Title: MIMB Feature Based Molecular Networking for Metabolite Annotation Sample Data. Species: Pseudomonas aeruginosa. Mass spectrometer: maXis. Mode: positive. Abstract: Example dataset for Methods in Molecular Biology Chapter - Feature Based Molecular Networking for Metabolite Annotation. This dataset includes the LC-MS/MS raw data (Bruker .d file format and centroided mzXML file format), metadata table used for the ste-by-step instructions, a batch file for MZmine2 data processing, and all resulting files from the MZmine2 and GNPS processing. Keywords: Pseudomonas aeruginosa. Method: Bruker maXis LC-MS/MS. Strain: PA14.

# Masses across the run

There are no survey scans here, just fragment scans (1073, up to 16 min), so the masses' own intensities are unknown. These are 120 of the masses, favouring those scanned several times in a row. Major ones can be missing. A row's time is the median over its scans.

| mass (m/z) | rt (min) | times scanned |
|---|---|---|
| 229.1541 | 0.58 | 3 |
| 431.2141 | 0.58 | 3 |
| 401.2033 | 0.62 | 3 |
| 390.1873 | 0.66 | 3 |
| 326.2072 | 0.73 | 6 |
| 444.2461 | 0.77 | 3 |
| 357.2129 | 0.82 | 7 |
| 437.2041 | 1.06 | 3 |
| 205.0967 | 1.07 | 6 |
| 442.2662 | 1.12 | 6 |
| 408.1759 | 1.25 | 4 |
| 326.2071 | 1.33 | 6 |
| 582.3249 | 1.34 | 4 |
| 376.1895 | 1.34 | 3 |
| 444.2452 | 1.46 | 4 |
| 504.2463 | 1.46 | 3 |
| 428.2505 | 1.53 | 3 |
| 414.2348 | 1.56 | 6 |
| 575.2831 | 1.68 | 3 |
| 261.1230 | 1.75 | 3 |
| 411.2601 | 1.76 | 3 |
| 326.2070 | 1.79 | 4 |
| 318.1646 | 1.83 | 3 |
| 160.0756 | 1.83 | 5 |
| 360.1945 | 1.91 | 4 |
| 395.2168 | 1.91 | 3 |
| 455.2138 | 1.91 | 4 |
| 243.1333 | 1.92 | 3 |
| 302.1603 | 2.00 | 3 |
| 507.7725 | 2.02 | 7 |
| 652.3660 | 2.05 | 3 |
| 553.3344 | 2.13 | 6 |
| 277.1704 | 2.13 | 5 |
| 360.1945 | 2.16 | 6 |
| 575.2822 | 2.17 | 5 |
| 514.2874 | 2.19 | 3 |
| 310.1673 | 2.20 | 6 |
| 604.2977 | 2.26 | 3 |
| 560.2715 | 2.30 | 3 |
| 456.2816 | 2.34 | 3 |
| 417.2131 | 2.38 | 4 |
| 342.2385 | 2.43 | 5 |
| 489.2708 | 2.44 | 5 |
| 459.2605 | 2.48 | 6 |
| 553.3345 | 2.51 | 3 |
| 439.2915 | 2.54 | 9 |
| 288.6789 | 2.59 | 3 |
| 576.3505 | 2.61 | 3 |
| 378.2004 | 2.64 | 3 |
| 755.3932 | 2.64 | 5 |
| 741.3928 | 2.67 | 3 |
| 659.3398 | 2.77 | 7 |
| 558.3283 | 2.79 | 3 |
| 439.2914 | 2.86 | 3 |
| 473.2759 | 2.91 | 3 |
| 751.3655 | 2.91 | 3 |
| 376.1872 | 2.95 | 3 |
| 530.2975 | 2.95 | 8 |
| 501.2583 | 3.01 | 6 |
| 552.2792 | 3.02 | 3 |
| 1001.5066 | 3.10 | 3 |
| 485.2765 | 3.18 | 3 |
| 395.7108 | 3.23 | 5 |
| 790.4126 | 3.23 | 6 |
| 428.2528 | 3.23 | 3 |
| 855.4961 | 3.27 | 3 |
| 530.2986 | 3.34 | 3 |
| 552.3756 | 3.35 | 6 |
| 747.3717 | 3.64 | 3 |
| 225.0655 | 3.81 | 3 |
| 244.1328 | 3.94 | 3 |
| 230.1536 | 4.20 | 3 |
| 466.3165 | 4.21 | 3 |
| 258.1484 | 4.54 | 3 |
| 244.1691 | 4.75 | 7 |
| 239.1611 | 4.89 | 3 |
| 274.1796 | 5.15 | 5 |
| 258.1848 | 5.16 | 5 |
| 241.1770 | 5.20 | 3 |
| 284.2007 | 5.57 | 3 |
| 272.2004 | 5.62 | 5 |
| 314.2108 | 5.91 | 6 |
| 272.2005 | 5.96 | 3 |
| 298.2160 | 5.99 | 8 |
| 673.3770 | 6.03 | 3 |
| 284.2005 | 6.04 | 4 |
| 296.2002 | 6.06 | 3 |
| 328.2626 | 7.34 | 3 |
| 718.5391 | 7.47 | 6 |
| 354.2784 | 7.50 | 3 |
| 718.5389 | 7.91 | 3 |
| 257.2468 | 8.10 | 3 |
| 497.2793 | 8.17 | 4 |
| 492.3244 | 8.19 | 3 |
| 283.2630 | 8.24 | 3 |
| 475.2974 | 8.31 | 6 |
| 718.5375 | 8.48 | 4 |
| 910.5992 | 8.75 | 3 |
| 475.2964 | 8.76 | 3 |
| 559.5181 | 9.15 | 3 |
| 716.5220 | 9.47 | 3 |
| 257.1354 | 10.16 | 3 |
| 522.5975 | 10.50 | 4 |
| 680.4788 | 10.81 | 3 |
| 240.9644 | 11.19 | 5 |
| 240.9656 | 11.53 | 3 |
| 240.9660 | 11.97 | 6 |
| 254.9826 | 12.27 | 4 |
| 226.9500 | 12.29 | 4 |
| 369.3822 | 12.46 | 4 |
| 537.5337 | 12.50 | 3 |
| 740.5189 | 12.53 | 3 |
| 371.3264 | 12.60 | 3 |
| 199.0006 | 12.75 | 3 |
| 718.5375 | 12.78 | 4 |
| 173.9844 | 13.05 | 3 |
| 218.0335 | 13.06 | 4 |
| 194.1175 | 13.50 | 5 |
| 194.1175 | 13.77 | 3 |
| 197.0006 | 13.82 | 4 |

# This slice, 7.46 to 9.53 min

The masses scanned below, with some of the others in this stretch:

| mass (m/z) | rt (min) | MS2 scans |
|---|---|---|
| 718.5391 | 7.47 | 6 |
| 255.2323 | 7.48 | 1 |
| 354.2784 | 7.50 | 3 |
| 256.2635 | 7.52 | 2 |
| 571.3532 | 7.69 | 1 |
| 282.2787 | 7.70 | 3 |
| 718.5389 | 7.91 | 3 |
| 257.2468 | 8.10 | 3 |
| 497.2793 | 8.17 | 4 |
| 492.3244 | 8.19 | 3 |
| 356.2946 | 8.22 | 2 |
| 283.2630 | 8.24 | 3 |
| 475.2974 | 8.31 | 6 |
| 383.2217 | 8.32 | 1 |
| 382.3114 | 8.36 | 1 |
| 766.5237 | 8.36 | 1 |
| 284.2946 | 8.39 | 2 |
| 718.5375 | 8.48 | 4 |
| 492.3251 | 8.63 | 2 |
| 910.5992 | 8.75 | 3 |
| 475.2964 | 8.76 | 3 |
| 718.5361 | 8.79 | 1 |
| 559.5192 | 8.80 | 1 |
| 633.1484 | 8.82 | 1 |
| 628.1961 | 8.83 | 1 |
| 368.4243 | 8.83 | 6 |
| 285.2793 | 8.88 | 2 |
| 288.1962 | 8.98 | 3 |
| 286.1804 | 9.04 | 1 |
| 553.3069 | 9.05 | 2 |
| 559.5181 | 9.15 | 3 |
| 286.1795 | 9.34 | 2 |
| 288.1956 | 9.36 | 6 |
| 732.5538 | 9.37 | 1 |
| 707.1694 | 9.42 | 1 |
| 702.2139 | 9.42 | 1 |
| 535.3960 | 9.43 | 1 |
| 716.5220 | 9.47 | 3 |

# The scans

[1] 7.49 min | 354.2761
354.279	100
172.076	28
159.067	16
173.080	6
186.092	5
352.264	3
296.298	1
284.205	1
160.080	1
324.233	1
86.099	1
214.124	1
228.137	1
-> Likely formula C24H35NO ([M+H]+, ion C24H36NO+). Confidence 0.94. Likely class: Quinolines and derivatives.
Ranked candidates for C24H35NO [M+H]+: CCCCCCCCC=CCCCCCc1cc(=O)c2ccccc2[nH]1 (in silico): 12%; none of these: 88%

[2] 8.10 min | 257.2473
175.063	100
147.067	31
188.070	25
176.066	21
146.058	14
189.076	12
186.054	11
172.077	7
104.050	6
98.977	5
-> Unassigned.

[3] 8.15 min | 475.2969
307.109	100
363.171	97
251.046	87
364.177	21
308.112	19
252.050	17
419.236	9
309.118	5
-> Assigned product ions: 419.236 C24H36O4P+, 363.171 C20H28O4P+, 307.109 C16H20O4P+, 251.046 C12H12O4P+. Likely formula C28H43O4P ([M+H]+, ion C28H44O4P+). Confidence 0.90. Likely class: Organic phosphoric acids and derivatives.

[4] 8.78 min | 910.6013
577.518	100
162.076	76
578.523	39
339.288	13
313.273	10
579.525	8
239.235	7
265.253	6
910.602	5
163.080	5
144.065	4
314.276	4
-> Ion formula probably C46H89NO14P+. Confidence 0.58.

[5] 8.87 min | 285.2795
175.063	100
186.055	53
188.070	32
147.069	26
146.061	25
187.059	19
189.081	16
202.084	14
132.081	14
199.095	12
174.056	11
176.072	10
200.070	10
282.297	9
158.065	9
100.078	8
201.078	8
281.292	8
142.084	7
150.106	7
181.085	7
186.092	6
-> Not annotated.

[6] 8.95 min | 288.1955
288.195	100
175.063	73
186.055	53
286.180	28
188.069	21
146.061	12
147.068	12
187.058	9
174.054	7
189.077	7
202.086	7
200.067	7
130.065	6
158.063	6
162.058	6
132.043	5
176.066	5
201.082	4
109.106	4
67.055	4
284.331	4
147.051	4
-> Ion formula C18H26NO2+; adduct and structure open. A better scan would help confirm this.

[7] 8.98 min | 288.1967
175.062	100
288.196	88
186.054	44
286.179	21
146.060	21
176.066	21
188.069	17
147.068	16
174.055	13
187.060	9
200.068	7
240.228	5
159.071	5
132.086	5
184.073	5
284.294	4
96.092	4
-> Ion formula probably C18H26NO2+. A better scan would help confirm this. Confidence 0.61.

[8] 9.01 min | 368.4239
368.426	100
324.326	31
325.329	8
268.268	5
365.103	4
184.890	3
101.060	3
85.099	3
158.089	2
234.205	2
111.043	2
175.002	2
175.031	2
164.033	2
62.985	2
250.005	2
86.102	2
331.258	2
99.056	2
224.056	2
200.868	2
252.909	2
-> Low-mass fragments fit 101.060 C5H9O2+.

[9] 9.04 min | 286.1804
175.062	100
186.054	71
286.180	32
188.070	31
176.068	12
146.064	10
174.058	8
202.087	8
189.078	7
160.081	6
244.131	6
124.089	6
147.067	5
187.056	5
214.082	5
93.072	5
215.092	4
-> Likely formula C18H23NO2 ([M+H]+, ion C18H24NO2+). A better scan would help confirm this. Confidence 0.70.

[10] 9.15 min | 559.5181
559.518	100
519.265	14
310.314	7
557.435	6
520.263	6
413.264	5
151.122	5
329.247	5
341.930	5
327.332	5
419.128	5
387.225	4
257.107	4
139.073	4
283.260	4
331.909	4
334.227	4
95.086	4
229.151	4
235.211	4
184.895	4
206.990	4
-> Low-mass fragments fit 151.122 C9H15N2+, 95.086 C7H11+.

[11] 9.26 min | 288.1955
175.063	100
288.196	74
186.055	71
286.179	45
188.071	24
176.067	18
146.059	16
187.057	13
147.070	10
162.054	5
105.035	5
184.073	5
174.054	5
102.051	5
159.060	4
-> Ion formula C18H26NO2+; adduct and structure open. A better scan would help confirm this.

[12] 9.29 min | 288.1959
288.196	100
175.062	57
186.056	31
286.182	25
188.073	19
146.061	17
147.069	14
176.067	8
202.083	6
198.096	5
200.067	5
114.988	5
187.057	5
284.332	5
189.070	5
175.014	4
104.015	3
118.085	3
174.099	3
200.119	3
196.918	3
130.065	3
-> Ion formula probably C18H26NO2+. A better scan would help confirm this.

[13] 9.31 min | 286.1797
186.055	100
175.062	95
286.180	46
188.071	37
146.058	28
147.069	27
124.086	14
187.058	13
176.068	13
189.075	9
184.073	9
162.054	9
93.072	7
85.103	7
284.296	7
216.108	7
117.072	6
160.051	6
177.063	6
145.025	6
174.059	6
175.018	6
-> Likely formula C18H23NO2 ([M+H]+, ion C18H24NO2+). A better scan would help confirm this. Confidence 0.87.
Ranked candidates for C18H23NO2 [M+H]+: 1-hydroxy-2-(non-1-en-1-yl)quinolin-4-one, CCCCCCCC=Cc1cc(=O)c2ccccc2n1O: 28%; 3-(3-cyclohexylpropyl)-4-hydroxy-1H-quinolin-2-one, O=c1[nH]c2ccccc2c(O)c1CCCC1CCCCC1: 5%; none of these: 67%

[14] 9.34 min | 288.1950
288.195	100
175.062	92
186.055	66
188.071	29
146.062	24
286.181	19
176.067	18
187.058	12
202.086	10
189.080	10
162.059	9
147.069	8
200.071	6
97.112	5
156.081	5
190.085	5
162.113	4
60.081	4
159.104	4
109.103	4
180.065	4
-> Assigned ions: 202.086 C12H12NO2+, 188.071 C11H10NO2+, 156.081 C11H10N+, 60.081 C3H10N+. Ion formula C18H26NO2+; adduct and structure open.

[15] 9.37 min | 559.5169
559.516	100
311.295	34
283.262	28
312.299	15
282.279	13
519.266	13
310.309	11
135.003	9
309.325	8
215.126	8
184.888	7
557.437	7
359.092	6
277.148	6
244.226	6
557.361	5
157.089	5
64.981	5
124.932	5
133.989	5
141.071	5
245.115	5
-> Low-mass fragments fit 141.071 C11H9+.

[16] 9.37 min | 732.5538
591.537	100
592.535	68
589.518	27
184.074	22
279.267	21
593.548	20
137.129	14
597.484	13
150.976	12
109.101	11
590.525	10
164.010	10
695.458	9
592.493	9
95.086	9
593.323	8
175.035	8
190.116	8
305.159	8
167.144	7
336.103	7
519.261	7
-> Ion formula C40H79NO8P+; adduct and structure open. Confidence 0.99. Likely class: Glycerophospholipids.

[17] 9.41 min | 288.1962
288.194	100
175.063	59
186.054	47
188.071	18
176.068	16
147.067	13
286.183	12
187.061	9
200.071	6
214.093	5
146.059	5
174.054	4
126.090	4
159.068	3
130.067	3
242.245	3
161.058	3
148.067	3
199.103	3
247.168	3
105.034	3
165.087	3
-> Ion formula C18H26NO2+; adduct and structure open. A better scan would help confirm this.

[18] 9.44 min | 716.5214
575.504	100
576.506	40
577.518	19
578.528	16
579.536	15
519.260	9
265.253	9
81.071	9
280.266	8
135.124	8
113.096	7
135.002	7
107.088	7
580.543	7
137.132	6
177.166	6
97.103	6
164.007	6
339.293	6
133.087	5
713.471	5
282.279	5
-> Lipid: PE 34:2 (C39H74NO8P, [M+H]+). Only the total of carbons and double bonds is known.

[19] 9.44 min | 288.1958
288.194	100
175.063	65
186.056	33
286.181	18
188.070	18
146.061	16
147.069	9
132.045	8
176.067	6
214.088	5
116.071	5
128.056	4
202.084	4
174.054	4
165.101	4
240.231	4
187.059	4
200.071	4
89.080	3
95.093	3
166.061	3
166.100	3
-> Ion formula C18H26NO2+; adduct and structure open. Confidence 0.97. Likely class: Quinolines and derivatives. A better scan would help confirm this.

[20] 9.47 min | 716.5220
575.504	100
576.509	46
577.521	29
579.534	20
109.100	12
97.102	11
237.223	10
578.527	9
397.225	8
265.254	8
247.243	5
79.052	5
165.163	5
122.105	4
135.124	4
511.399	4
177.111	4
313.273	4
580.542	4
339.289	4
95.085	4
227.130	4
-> Assigned product ions: 579.534 C37H71O4+, 577.521 C37H69O4+, 575.504 C37H67O4+, 265.254 C18H33O+, 109.100 C8H13+, 97.102 C7H13+. Level 3: PE 34:2 | C39H74NO8P | [M+H]+.

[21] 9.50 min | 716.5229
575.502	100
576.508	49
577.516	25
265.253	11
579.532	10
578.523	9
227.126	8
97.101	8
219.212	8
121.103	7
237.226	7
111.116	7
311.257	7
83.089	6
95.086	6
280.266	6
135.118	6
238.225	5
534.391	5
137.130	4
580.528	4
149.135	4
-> Level 3: PE 34:2 | C39H74NO8P | [M+H]+.

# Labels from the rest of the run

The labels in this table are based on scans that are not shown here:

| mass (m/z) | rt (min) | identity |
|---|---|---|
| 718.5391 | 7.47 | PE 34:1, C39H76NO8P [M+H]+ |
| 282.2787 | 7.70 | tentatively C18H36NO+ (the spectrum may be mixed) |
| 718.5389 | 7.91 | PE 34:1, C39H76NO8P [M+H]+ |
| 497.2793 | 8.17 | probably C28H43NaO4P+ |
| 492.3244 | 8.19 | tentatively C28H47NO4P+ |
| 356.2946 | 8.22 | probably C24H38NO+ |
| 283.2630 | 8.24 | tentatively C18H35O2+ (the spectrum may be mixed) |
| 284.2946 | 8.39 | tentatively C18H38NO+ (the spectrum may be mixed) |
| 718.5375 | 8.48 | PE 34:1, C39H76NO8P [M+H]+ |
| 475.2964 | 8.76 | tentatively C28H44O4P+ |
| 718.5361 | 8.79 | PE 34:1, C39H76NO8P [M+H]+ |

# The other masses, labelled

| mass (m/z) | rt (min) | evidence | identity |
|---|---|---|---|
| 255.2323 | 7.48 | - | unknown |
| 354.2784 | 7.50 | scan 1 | probably C24H35NO [M+H]+ |
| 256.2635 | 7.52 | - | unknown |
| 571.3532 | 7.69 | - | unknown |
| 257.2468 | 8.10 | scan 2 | unknown |
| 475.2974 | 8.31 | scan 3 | probably C28H43O4P [M+H]+ |
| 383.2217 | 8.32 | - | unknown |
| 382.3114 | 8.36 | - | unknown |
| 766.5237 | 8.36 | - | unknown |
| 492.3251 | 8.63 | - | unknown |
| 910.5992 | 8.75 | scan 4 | tentatively C46H89NO14P+ |
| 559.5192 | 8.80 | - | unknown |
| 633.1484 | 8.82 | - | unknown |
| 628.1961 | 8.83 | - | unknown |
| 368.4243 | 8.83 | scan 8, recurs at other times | unknown (perhaps background, or a peak's tail) |
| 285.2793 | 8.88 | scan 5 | unknown |
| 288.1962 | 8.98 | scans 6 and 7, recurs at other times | probably C18H26NO2+ (perhaps background, or a peak's tail) |
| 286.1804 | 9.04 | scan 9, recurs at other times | probably C18H23NO2 [M+H]+ (perhaps background, or a peak's tail) |
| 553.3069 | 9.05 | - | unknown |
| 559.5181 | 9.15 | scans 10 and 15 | unknown |
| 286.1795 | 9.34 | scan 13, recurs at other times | probably C18H23NO2 [M+H]+ (perhaps background, or a peak's tail) |
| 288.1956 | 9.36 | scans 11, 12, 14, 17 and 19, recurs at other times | probably C18H26NO2+ (perhaps background, or a peak's tail) |
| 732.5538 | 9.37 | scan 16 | C40H79NO8P+ |
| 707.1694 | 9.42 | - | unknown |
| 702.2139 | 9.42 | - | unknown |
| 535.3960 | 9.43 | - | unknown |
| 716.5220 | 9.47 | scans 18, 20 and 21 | PE 34:2, C39H74NO8P [M+H]+ |